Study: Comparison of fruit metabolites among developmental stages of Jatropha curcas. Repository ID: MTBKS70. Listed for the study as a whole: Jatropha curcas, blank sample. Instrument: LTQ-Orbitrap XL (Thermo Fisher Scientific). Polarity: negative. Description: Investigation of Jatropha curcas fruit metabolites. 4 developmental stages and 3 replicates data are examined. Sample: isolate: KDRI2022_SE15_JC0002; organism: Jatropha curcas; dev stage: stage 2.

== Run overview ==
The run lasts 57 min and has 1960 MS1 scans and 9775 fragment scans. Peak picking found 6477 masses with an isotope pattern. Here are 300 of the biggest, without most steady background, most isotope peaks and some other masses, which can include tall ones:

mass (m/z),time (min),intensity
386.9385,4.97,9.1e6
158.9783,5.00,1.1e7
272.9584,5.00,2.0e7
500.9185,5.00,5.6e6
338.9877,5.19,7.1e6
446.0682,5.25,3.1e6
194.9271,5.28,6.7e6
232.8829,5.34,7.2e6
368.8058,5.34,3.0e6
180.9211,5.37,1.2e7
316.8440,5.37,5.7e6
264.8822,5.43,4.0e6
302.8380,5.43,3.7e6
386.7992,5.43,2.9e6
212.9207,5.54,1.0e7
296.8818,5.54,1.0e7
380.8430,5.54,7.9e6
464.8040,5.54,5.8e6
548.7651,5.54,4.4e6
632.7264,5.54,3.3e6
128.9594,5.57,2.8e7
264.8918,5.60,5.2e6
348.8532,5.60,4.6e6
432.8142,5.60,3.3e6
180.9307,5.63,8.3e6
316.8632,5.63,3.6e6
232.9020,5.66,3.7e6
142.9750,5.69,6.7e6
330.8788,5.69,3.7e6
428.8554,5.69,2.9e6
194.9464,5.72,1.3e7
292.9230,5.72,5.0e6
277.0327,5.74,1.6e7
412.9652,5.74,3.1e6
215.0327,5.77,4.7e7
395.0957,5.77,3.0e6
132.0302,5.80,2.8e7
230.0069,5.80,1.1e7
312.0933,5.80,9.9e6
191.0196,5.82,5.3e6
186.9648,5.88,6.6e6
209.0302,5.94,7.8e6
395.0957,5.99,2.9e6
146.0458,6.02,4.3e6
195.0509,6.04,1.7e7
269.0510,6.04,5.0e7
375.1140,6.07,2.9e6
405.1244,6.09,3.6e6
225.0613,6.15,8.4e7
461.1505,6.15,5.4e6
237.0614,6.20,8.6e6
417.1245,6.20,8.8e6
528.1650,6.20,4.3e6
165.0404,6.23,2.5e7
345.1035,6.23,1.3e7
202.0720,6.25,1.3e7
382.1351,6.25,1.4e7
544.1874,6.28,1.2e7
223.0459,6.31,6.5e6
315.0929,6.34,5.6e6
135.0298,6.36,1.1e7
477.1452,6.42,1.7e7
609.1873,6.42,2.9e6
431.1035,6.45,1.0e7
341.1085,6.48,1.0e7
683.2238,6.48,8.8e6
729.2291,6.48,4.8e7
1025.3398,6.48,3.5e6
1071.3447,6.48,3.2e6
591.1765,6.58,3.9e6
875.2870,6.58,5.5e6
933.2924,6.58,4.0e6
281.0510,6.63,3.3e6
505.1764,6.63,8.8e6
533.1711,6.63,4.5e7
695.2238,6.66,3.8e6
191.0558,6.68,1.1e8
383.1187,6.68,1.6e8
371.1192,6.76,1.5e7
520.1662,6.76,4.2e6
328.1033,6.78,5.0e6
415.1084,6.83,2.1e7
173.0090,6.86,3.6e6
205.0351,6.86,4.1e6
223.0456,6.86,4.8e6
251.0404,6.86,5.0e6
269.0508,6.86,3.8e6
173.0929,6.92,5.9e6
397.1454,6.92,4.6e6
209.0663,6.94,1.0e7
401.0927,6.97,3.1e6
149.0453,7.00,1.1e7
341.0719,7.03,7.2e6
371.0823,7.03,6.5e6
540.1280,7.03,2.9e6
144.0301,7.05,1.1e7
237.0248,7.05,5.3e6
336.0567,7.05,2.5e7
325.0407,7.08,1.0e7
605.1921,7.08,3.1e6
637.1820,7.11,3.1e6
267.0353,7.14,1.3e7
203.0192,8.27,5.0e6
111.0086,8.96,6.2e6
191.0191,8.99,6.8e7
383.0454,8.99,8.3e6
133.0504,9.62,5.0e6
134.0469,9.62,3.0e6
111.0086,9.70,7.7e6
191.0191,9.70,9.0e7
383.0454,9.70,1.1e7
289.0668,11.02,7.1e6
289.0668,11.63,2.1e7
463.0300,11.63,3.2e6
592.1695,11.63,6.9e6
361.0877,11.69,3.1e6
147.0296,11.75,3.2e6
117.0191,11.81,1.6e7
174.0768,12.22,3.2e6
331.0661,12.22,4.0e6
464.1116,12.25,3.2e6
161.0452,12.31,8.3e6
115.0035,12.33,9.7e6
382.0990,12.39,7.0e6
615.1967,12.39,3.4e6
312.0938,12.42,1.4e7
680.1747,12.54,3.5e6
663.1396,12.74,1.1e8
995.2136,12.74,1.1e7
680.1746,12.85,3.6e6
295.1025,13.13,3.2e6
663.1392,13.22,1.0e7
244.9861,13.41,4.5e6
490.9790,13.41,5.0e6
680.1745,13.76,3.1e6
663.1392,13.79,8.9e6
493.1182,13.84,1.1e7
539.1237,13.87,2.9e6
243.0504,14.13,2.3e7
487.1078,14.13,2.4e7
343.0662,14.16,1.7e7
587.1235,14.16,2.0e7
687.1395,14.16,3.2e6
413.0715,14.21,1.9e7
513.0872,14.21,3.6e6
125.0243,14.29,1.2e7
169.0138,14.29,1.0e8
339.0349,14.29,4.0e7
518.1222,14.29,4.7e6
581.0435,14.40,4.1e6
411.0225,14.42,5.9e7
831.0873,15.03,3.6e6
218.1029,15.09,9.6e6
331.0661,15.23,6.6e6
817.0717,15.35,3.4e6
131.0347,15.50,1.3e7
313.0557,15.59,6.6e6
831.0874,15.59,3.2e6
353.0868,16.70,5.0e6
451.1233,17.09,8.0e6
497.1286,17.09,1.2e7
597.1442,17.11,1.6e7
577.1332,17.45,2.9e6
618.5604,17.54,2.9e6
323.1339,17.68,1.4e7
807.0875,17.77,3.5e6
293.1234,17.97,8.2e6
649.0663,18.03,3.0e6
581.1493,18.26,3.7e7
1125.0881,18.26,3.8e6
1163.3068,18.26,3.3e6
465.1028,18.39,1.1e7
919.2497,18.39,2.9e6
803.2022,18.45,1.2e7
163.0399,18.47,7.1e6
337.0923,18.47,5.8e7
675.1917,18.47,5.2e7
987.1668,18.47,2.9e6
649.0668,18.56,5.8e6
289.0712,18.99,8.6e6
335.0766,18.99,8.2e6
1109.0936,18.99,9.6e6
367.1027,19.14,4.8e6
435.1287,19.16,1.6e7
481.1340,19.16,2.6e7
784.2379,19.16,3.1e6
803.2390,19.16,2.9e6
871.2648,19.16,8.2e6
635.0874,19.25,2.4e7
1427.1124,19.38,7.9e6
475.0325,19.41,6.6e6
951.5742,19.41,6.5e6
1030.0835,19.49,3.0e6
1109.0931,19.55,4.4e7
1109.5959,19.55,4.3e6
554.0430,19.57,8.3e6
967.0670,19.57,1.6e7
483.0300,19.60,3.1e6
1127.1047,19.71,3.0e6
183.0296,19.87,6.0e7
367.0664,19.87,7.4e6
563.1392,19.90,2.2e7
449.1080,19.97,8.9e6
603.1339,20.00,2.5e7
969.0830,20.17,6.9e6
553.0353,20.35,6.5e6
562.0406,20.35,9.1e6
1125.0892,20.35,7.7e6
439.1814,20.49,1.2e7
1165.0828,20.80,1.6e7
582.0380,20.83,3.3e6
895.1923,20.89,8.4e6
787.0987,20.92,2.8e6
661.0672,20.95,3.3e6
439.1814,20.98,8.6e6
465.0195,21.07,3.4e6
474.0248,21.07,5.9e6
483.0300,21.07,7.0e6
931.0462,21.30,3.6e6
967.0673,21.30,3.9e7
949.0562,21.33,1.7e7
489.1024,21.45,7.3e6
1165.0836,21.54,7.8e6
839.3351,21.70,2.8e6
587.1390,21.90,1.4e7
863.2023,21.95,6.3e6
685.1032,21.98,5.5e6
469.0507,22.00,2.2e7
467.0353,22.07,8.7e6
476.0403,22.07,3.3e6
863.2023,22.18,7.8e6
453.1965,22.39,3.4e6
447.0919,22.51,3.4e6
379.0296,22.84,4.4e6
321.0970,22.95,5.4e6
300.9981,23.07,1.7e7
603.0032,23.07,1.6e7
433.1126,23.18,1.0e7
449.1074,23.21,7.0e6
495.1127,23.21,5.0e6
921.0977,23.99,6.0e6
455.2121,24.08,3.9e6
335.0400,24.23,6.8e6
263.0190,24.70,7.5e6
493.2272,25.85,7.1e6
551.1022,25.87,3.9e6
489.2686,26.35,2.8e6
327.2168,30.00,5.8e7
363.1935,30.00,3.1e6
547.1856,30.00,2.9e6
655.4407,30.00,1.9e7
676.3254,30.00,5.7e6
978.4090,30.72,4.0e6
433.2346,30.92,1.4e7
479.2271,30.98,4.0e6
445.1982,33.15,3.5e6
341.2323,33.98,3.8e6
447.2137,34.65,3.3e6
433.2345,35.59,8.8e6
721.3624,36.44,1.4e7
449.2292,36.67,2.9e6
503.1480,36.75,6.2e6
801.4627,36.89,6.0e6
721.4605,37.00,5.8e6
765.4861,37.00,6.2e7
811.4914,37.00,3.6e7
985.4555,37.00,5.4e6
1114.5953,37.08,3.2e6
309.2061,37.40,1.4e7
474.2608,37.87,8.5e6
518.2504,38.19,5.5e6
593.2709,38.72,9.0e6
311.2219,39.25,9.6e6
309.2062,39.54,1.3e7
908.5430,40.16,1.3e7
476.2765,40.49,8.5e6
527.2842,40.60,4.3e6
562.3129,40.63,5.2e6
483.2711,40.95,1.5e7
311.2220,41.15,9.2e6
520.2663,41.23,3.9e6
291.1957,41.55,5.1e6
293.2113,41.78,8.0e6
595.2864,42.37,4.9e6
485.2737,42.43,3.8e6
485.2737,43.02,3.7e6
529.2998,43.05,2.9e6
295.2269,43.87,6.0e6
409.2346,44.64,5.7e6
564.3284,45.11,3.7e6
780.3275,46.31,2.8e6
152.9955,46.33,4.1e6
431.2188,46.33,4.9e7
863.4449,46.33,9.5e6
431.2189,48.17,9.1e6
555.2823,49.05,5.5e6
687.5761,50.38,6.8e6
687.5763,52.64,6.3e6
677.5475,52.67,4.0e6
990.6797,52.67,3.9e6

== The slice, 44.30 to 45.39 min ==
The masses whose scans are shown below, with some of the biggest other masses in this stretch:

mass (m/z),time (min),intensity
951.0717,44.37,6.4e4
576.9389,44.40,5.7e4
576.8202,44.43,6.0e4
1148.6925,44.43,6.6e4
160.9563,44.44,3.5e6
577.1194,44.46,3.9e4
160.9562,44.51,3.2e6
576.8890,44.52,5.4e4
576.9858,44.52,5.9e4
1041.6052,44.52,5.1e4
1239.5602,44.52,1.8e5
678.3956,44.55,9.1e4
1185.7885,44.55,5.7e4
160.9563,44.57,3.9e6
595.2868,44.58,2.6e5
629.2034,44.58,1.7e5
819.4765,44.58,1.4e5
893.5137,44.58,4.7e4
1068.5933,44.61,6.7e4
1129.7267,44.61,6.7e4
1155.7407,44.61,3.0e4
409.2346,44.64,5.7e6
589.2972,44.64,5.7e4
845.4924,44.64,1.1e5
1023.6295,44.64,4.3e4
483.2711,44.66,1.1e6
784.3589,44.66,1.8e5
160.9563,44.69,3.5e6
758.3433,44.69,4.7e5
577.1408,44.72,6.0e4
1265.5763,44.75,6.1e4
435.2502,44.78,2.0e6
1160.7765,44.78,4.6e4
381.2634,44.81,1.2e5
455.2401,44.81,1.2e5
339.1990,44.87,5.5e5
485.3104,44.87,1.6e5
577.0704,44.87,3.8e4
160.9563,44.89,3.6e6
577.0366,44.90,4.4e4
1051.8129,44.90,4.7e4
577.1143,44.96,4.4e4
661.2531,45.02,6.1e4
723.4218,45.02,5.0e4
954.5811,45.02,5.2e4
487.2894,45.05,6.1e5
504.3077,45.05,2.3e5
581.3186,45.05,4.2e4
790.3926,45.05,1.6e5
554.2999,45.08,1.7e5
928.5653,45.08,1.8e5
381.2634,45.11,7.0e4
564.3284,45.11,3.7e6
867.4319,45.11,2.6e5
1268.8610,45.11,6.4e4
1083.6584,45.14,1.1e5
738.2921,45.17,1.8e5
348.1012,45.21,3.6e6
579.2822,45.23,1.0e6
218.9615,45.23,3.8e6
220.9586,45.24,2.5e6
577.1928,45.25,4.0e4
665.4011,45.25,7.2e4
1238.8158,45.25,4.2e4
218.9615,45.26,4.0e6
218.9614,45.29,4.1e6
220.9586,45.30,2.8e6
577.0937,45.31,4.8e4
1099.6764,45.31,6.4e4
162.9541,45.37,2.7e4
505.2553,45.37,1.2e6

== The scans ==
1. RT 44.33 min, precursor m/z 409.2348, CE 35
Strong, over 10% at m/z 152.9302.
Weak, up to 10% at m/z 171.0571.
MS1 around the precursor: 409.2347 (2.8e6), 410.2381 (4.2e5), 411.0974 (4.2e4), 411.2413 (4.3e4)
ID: Tentative composition C19H38O7P-. A better scan would help confirm this. Much of the strong signal is not assigned to this ion.

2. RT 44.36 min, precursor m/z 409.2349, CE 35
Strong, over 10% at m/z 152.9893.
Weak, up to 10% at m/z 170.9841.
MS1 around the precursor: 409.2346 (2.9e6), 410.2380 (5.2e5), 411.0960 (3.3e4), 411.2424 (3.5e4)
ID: Tentative composition C19H38O7P-. A better scan would help confirm this.

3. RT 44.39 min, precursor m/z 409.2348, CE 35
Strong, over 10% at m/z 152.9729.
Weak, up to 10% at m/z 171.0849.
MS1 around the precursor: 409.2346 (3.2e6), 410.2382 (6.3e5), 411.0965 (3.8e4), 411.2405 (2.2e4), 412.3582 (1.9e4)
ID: Tentative composition C19H38O7P-. A better scan would help confirm this. Much of the strong signal is not assigned to this ion.

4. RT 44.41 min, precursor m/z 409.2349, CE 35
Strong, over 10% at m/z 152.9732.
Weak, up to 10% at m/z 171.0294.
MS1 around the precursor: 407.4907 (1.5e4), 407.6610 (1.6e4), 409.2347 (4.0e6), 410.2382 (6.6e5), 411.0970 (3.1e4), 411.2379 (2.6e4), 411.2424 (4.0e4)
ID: A weak lead: LPA 16:0, C19H39O7P, [M-H]-. A better scan would help confirm this.

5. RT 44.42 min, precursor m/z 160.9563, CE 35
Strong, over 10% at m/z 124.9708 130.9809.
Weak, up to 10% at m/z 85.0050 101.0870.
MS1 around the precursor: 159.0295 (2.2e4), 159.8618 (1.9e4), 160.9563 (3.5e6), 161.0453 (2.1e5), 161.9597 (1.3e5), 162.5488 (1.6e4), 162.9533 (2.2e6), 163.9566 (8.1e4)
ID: Tentative composition C6H3Cl2O-. A better scan would help confirm this. Much of the strong signal is not assigned to this ion.

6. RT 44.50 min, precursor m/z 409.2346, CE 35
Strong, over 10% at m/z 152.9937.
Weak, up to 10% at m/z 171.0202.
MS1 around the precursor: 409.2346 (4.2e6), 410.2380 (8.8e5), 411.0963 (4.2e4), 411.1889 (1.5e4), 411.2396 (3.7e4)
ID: Tentative composition C19H38O7P-. A better scan would help confirm this. Much of the strong signal is not assigned to this ion.

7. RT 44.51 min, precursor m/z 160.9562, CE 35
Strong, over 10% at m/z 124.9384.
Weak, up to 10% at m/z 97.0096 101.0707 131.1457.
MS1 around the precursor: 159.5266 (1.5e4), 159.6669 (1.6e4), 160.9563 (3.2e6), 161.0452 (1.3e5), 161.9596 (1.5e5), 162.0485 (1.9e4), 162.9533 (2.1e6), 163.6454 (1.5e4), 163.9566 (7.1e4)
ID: The ion is C6H3Cl2O-. A better scan would help confirm this.

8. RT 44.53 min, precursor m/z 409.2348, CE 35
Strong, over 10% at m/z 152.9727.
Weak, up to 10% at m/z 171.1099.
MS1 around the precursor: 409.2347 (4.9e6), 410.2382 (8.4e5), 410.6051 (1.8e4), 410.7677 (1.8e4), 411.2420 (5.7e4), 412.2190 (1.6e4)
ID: Tentative composition C19H38O7P-. A better scan would help confirm this. Much of the strong signal is not assigned to this ion.

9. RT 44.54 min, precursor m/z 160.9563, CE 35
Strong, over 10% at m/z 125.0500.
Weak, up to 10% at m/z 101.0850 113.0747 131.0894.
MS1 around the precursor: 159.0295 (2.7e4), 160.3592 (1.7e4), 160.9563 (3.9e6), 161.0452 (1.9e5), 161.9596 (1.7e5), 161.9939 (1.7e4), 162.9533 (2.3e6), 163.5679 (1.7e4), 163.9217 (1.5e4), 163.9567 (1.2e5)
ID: Tentative composition C6H3Cl2O-. A better scan would help confirm this. Much of the strong signal is not assigned to this ion.

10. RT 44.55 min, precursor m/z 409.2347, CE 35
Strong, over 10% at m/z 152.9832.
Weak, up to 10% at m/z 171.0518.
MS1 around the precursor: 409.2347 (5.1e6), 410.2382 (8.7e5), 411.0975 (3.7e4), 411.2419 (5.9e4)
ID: Tentative composition C19H38O7P-. A better scan would help confirm this.

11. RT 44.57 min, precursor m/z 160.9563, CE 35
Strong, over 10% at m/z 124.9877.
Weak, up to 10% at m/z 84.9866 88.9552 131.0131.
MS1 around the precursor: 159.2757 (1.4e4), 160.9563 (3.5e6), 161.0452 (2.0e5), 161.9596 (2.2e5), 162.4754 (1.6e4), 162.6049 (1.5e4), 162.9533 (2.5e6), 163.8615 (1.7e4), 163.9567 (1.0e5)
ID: Tentative composition C6H3Cl2O-. A better scan would help confirm this. Much of the strong signal is not assigned to this ion.

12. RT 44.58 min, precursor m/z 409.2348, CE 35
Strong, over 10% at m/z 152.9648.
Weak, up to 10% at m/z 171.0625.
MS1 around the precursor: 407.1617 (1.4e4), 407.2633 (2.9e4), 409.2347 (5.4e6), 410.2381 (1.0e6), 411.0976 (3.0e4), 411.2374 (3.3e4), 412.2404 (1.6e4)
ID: Tentative composition C19H38O7P-. A better scan would help confirm this. Much of the strong signal is not assigned to this ion.

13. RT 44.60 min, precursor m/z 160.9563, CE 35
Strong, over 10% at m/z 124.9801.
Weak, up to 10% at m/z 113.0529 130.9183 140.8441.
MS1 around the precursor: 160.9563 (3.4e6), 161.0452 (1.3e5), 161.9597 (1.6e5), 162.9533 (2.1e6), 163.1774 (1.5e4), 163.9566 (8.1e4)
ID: Tentative composition C6H3Cl2O-. May be an in-source fragment.

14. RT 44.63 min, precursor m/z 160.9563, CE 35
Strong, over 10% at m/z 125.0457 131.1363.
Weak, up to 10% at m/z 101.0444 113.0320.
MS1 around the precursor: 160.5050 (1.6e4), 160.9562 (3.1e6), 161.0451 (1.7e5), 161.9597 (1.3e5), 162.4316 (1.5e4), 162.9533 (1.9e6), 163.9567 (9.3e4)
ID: Tentative composition C6H3Cl2O-. A better scan would help confirm this. Much of the strong signal is not assigned to this ion.

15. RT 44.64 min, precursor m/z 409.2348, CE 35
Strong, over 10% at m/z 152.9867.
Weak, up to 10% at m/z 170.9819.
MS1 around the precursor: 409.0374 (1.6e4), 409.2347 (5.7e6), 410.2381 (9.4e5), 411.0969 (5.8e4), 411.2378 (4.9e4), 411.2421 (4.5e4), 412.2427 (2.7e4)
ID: Tentative composition C19H38O7P-. A better scan would help confirm this. Much of the strong signal is not assigned to this ion.

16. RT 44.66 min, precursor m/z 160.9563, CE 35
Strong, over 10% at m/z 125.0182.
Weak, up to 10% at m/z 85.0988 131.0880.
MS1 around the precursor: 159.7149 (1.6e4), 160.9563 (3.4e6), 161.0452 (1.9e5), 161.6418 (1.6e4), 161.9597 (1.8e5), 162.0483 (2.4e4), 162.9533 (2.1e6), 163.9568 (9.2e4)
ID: The ion is C6H3Cl2O-. A better scan would help confirm this. Much of the strong signal is not assigned to this ion.

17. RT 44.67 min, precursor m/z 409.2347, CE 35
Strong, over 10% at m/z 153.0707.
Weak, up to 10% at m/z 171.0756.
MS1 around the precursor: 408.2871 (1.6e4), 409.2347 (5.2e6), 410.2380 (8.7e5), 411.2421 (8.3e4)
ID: Tentative composition C19H38O7P-. A better scan would help confirm this.

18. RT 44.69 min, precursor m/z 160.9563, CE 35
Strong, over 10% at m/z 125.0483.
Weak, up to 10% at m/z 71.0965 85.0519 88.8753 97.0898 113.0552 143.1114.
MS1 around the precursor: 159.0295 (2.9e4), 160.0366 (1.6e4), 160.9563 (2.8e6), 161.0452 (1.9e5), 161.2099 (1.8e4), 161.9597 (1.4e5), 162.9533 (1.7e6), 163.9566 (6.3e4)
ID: The ion is C6H3Cl2O-. A better scan would help confirm this. Much of the strong signal is not assigned to this ion.

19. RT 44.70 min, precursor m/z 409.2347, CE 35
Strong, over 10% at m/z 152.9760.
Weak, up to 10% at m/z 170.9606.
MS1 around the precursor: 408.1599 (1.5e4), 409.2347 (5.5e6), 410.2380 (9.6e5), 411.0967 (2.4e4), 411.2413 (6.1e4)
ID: Probably LPA 16:0, C19H39O7P, as [M-H]-. A better scan would help confirm this.

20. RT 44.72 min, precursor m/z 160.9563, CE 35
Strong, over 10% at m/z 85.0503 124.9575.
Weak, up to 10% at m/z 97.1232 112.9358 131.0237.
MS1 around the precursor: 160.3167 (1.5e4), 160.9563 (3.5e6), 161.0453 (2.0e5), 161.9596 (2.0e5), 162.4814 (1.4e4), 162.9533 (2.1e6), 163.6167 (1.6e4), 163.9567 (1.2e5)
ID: The ion is C6H3Cl2O-. A better scan would help confirm this.

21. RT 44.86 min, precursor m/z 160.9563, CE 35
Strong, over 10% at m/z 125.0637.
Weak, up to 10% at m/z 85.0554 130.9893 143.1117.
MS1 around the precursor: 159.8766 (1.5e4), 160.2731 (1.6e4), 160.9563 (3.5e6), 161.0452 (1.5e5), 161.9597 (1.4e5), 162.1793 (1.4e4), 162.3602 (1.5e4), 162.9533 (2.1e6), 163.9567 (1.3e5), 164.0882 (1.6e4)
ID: Tentative composition C6H3Cl2O-. A better scan would help confirm this. Much of the strong signal is not assigned to this ion.

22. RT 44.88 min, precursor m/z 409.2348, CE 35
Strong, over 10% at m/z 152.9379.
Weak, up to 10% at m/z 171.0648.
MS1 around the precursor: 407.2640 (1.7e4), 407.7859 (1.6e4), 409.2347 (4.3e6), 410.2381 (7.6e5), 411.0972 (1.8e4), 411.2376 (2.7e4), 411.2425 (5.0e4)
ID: Tentative composition C19H38O7P-. A better scan would help confirm this. Much of the strong signal is not assigned to this ion.

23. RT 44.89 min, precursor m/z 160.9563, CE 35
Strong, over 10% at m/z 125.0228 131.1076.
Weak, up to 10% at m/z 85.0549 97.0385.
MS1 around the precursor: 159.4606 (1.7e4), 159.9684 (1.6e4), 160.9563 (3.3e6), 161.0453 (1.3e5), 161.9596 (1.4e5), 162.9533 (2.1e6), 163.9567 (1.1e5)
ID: Tentative composition C6H3Cl2O-. A better scan would help confirm this. Much of the strong signal is not assigned to this ion.

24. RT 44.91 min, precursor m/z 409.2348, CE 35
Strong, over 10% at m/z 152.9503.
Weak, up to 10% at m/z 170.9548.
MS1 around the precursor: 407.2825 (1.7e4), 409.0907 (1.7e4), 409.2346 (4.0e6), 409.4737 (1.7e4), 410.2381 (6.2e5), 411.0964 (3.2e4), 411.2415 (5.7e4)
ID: Tentative composition C19H38O7P-. A better scan would help confirm this. Much of the strong signal is not assigned to this ion.

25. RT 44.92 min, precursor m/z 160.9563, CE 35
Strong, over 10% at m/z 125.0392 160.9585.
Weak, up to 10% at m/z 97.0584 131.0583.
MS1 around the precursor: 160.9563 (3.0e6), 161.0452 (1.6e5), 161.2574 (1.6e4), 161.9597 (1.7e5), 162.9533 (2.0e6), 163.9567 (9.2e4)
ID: The ion is C6H3Cl2O-. A better scan would help confirm this. Much of the strong signal is not assigned to this ion.

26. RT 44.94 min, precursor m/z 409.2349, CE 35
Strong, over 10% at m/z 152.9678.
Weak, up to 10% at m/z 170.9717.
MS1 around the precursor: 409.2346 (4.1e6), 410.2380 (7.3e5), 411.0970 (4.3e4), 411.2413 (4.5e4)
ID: Tentative composition C19H38O7P-. A better scan would help confirm this. Much of the strong signal is not assigned to this ion.

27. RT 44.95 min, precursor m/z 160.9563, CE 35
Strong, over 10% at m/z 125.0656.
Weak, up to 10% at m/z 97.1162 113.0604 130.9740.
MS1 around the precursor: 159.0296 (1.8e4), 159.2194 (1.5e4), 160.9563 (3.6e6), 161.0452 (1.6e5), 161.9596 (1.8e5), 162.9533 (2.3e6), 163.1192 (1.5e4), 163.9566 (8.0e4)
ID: The ion is C6H3Cl2O-. A better scan would help confirm this. Much of the strong signal is not assigned to this ion.

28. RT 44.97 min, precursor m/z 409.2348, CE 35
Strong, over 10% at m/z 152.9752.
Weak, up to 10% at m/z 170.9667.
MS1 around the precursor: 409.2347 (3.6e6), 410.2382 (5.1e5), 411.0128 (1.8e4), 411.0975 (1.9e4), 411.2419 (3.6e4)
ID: A weak lead: LPA 16:0, C19H39O7P, [M-H]-. A better scan would help confirm this.

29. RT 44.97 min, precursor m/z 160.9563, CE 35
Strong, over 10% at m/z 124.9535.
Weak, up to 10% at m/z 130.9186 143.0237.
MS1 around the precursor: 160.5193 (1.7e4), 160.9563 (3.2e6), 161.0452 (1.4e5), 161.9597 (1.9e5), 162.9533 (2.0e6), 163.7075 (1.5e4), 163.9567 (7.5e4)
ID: Tentative composition C6H3Cl2O-. May be an in-source fragment. Much of the strong signal is not assigned to this ion.

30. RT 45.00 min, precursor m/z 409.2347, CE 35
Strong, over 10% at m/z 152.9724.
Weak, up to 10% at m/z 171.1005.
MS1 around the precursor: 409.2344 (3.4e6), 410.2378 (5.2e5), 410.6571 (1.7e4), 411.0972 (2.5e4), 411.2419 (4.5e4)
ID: Tentative composition C19H38O7P-. A better scan would help confirm this. Much of the strong signal is not assigned to this ion.

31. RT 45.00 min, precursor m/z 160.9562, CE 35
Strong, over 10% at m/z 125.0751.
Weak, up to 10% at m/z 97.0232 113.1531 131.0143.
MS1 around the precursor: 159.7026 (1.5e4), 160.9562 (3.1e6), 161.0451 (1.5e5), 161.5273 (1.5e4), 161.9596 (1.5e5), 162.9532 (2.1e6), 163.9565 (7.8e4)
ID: The ion is C6H3Cl2O-. A better scan would help confirm this. Much of the strong signal is not assigned to this ion.

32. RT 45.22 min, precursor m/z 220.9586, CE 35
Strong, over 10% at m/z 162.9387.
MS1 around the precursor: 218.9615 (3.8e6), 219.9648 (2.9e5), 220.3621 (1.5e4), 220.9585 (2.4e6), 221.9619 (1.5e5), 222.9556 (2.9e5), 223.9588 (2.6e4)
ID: The ion is C8H5Cl2O3-. What was isolated is the M+2 isotope of that ion.

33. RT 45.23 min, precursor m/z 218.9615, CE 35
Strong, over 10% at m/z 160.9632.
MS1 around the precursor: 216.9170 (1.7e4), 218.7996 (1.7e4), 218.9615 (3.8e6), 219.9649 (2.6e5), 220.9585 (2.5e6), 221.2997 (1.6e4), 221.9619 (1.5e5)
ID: The ion is C8H5Cl2O3-. A better scan would help confirm this. Much of the strong signal is not assigned to this ion.

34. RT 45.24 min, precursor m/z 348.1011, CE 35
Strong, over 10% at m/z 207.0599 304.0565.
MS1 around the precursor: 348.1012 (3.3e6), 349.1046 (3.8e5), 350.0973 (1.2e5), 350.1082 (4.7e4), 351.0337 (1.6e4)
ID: Tentatively Ampicillin, CC1(C)SC2C(NC(=O)C(N)c3ccccc3)C(=O)N2C1C(=O)O or a related isomer (C16H19N3O4S, [M-H]-). A better scan would help confirm this.

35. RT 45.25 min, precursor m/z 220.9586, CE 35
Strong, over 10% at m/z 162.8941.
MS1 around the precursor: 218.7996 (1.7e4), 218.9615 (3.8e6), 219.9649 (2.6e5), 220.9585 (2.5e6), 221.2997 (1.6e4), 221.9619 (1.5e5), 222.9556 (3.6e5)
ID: Tentative composition C8H5Cl2O3-. What was isolated is the M+2 isotope of that ion.

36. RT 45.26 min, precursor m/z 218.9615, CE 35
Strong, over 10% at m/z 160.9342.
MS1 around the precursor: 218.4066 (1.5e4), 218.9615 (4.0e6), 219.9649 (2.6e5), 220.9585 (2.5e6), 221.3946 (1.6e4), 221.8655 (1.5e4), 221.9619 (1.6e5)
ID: Tentative composition C8H5Cl2O3-. Much of the strong signal is not assigned to this ion.

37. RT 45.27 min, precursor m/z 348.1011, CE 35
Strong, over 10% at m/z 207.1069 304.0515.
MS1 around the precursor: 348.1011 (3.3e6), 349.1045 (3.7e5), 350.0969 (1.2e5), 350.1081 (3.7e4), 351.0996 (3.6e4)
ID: Tentatively Ampicillin, CC1(C)SC2C(NC(=O)C(N)c3ccccc3)C(=O)N2C1C(=O)O or a related isomer (C16H19N3O4S, [M-H]-). A better scan would help confirm this.

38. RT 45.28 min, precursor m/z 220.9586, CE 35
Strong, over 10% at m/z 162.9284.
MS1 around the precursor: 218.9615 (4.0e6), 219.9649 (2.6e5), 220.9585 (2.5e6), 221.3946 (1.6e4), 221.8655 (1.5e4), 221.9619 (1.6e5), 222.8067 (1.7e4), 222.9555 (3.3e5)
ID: The ion is C8H5Cl2O3-. What was isolated is the M+2 isotope of that ion.

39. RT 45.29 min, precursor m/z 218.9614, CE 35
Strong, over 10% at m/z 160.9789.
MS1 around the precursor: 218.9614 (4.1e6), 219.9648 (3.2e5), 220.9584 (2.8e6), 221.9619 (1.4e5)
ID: Tentative composition C8H5Cl2O3-. Much of the strong signal is not assigned to this ion.

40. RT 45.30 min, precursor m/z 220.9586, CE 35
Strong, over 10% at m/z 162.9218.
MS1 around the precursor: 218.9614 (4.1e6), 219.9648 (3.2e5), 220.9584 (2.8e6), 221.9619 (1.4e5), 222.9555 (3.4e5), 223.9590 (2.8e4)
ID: The ion is C8H5Cl2O3-. What was isolated is the M+2 isotope of that ion.

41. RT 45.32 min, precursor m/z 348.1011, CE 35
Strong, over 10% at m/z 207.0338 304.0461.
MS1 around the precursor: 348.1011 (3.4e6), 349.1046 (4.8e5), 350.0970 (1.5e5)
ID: Tentatively Ampicillin, CC1(C)SC2C(NC(=O)C(N)c3ccccc3)C(=O)N2C1C(=O)O or a related isomer (C16H19N3O4S, [M-H]-). A better scan would help confirm this.

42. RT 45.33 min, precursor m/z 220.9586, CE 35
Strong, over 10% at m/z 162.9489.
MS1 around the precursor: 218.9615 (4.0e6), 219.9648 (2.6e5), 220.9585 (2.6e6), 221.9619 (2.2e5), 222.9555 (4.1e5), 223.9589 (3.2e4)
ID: The ion is C8H5Cl2O3-. What was isolated is the M+2 isotope of that ion.

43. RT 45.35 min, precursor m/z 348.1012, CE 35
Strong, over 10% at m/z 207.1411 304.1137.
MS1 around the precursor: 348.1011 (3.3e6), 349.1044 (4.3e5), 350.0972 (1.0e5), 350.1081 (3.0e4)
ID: Tentative composition C16H18N3O4S-. A better scan would help confirm this. Much of the strong signal is not assigned to this ion.

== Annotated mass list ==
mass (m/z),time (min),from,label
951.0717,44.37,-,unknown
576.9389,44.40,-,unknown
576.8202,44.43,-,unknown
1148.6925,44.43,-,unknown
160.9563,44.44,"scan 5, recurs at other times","tentatively C6H3Cl2O- (the spectrum may be mixed) (perhaps background, or a peak's tail)"
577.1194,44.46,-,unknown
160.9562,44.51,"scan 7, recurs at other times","probably C6H3Cl2O- (perhaps background, or a peak's tail)"
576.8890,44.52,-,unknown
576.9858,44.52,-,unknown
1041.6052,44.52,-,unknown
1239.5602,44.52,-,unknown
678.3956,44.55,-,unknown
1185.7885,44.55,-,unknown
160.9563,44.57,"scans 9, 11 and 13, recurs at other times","tentatively C6H3Cl2O- (the spectrum may be mixed) (perhaps background, or a peak's tail)"
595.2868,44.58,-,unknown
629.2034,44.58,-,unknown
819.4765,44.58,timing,probably [2M-H]- of the molecule that gives 409.2346 (likely LPA 16:0)
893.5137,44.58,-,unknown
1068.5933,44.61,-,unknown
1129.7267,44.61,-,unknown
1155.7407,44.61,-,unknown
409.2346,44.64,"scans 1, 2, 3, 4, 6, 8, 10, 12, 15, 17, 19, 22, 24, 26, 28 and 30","likely LPA 16:0, C19H39O7P [M-H]-"
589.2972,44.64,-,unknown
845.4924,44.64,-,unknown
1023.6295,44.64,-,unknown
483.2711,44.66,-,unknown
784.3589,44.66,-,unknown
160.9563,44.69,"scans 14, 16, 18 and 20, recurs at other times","tentatively C6H3Cl2O- (the spectrum may be mixed) (perhaps background, or a peak's tail)"
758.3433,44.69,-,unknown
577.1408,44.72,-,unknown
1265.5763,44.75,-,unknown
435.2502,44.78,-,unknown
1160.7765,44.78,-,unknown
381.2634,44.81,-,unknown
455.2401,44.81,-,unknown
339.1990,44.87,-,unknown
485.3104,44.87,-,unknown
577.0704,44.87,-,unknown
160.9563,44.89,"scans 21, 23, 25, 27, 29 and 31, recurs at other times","tentatively C6H3Cl2O- (the spectrum may be mixed) (perhaps background, or a peak's tail)"
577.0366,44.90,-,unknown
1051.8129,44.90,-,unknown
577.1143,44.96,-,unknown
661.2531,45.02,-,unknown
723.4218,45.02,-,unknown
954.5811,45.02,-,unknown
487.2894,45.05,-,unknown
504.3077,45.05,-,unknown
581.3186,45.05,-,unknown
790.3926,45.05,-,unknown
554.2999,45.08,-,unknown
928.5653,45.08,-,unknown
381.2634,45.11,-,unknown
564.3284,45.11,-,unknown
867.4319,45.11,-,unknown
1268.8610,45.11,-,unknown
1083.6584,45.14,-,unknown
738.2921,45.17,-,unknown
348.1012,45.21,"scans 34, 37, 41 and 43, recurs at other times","tentatively Ampicillin or an isomer, C16H19N3O4S [M-H]- (perhaps background, or a peak's tail)"
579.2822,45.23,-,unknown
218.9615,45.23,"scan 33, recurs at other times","probably C8H5Cl2O3- (the spectrum may be mixed) (perhaps background, or a peak's tail)"
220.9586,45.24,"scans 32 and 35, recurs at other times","perhaps an isotope peak of C8H5Cl2O3- (perhaps background, or a peak's tail)"
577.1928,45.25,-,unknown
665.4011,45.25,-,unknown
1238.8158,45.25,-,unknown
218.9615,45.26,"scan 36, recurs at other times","tentatively C8H5Cl2O3- (the spectrum may be mixed) (perhaps background, or a peak's tail)"
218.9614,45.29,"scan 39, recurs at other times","tentatively C8H5Cl2O3- (the spectrum may be mixed) (perhaps background, or a peak's tail)"
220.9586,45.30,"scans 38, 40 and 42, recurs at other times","perhaps an isotope peak of C8H5Cl2O3- (perhaps background, or a peak's tail)"
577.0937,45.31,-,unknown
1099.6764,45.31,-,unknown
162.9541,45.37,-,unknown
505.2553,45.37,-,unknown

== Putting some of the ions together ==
- At 44.64 min, 2 masses probably come from one molecule, likely LPA 16:0 (C19H39O7P): 409.2346 [M-H]- and 819.4765 [2M-H]-.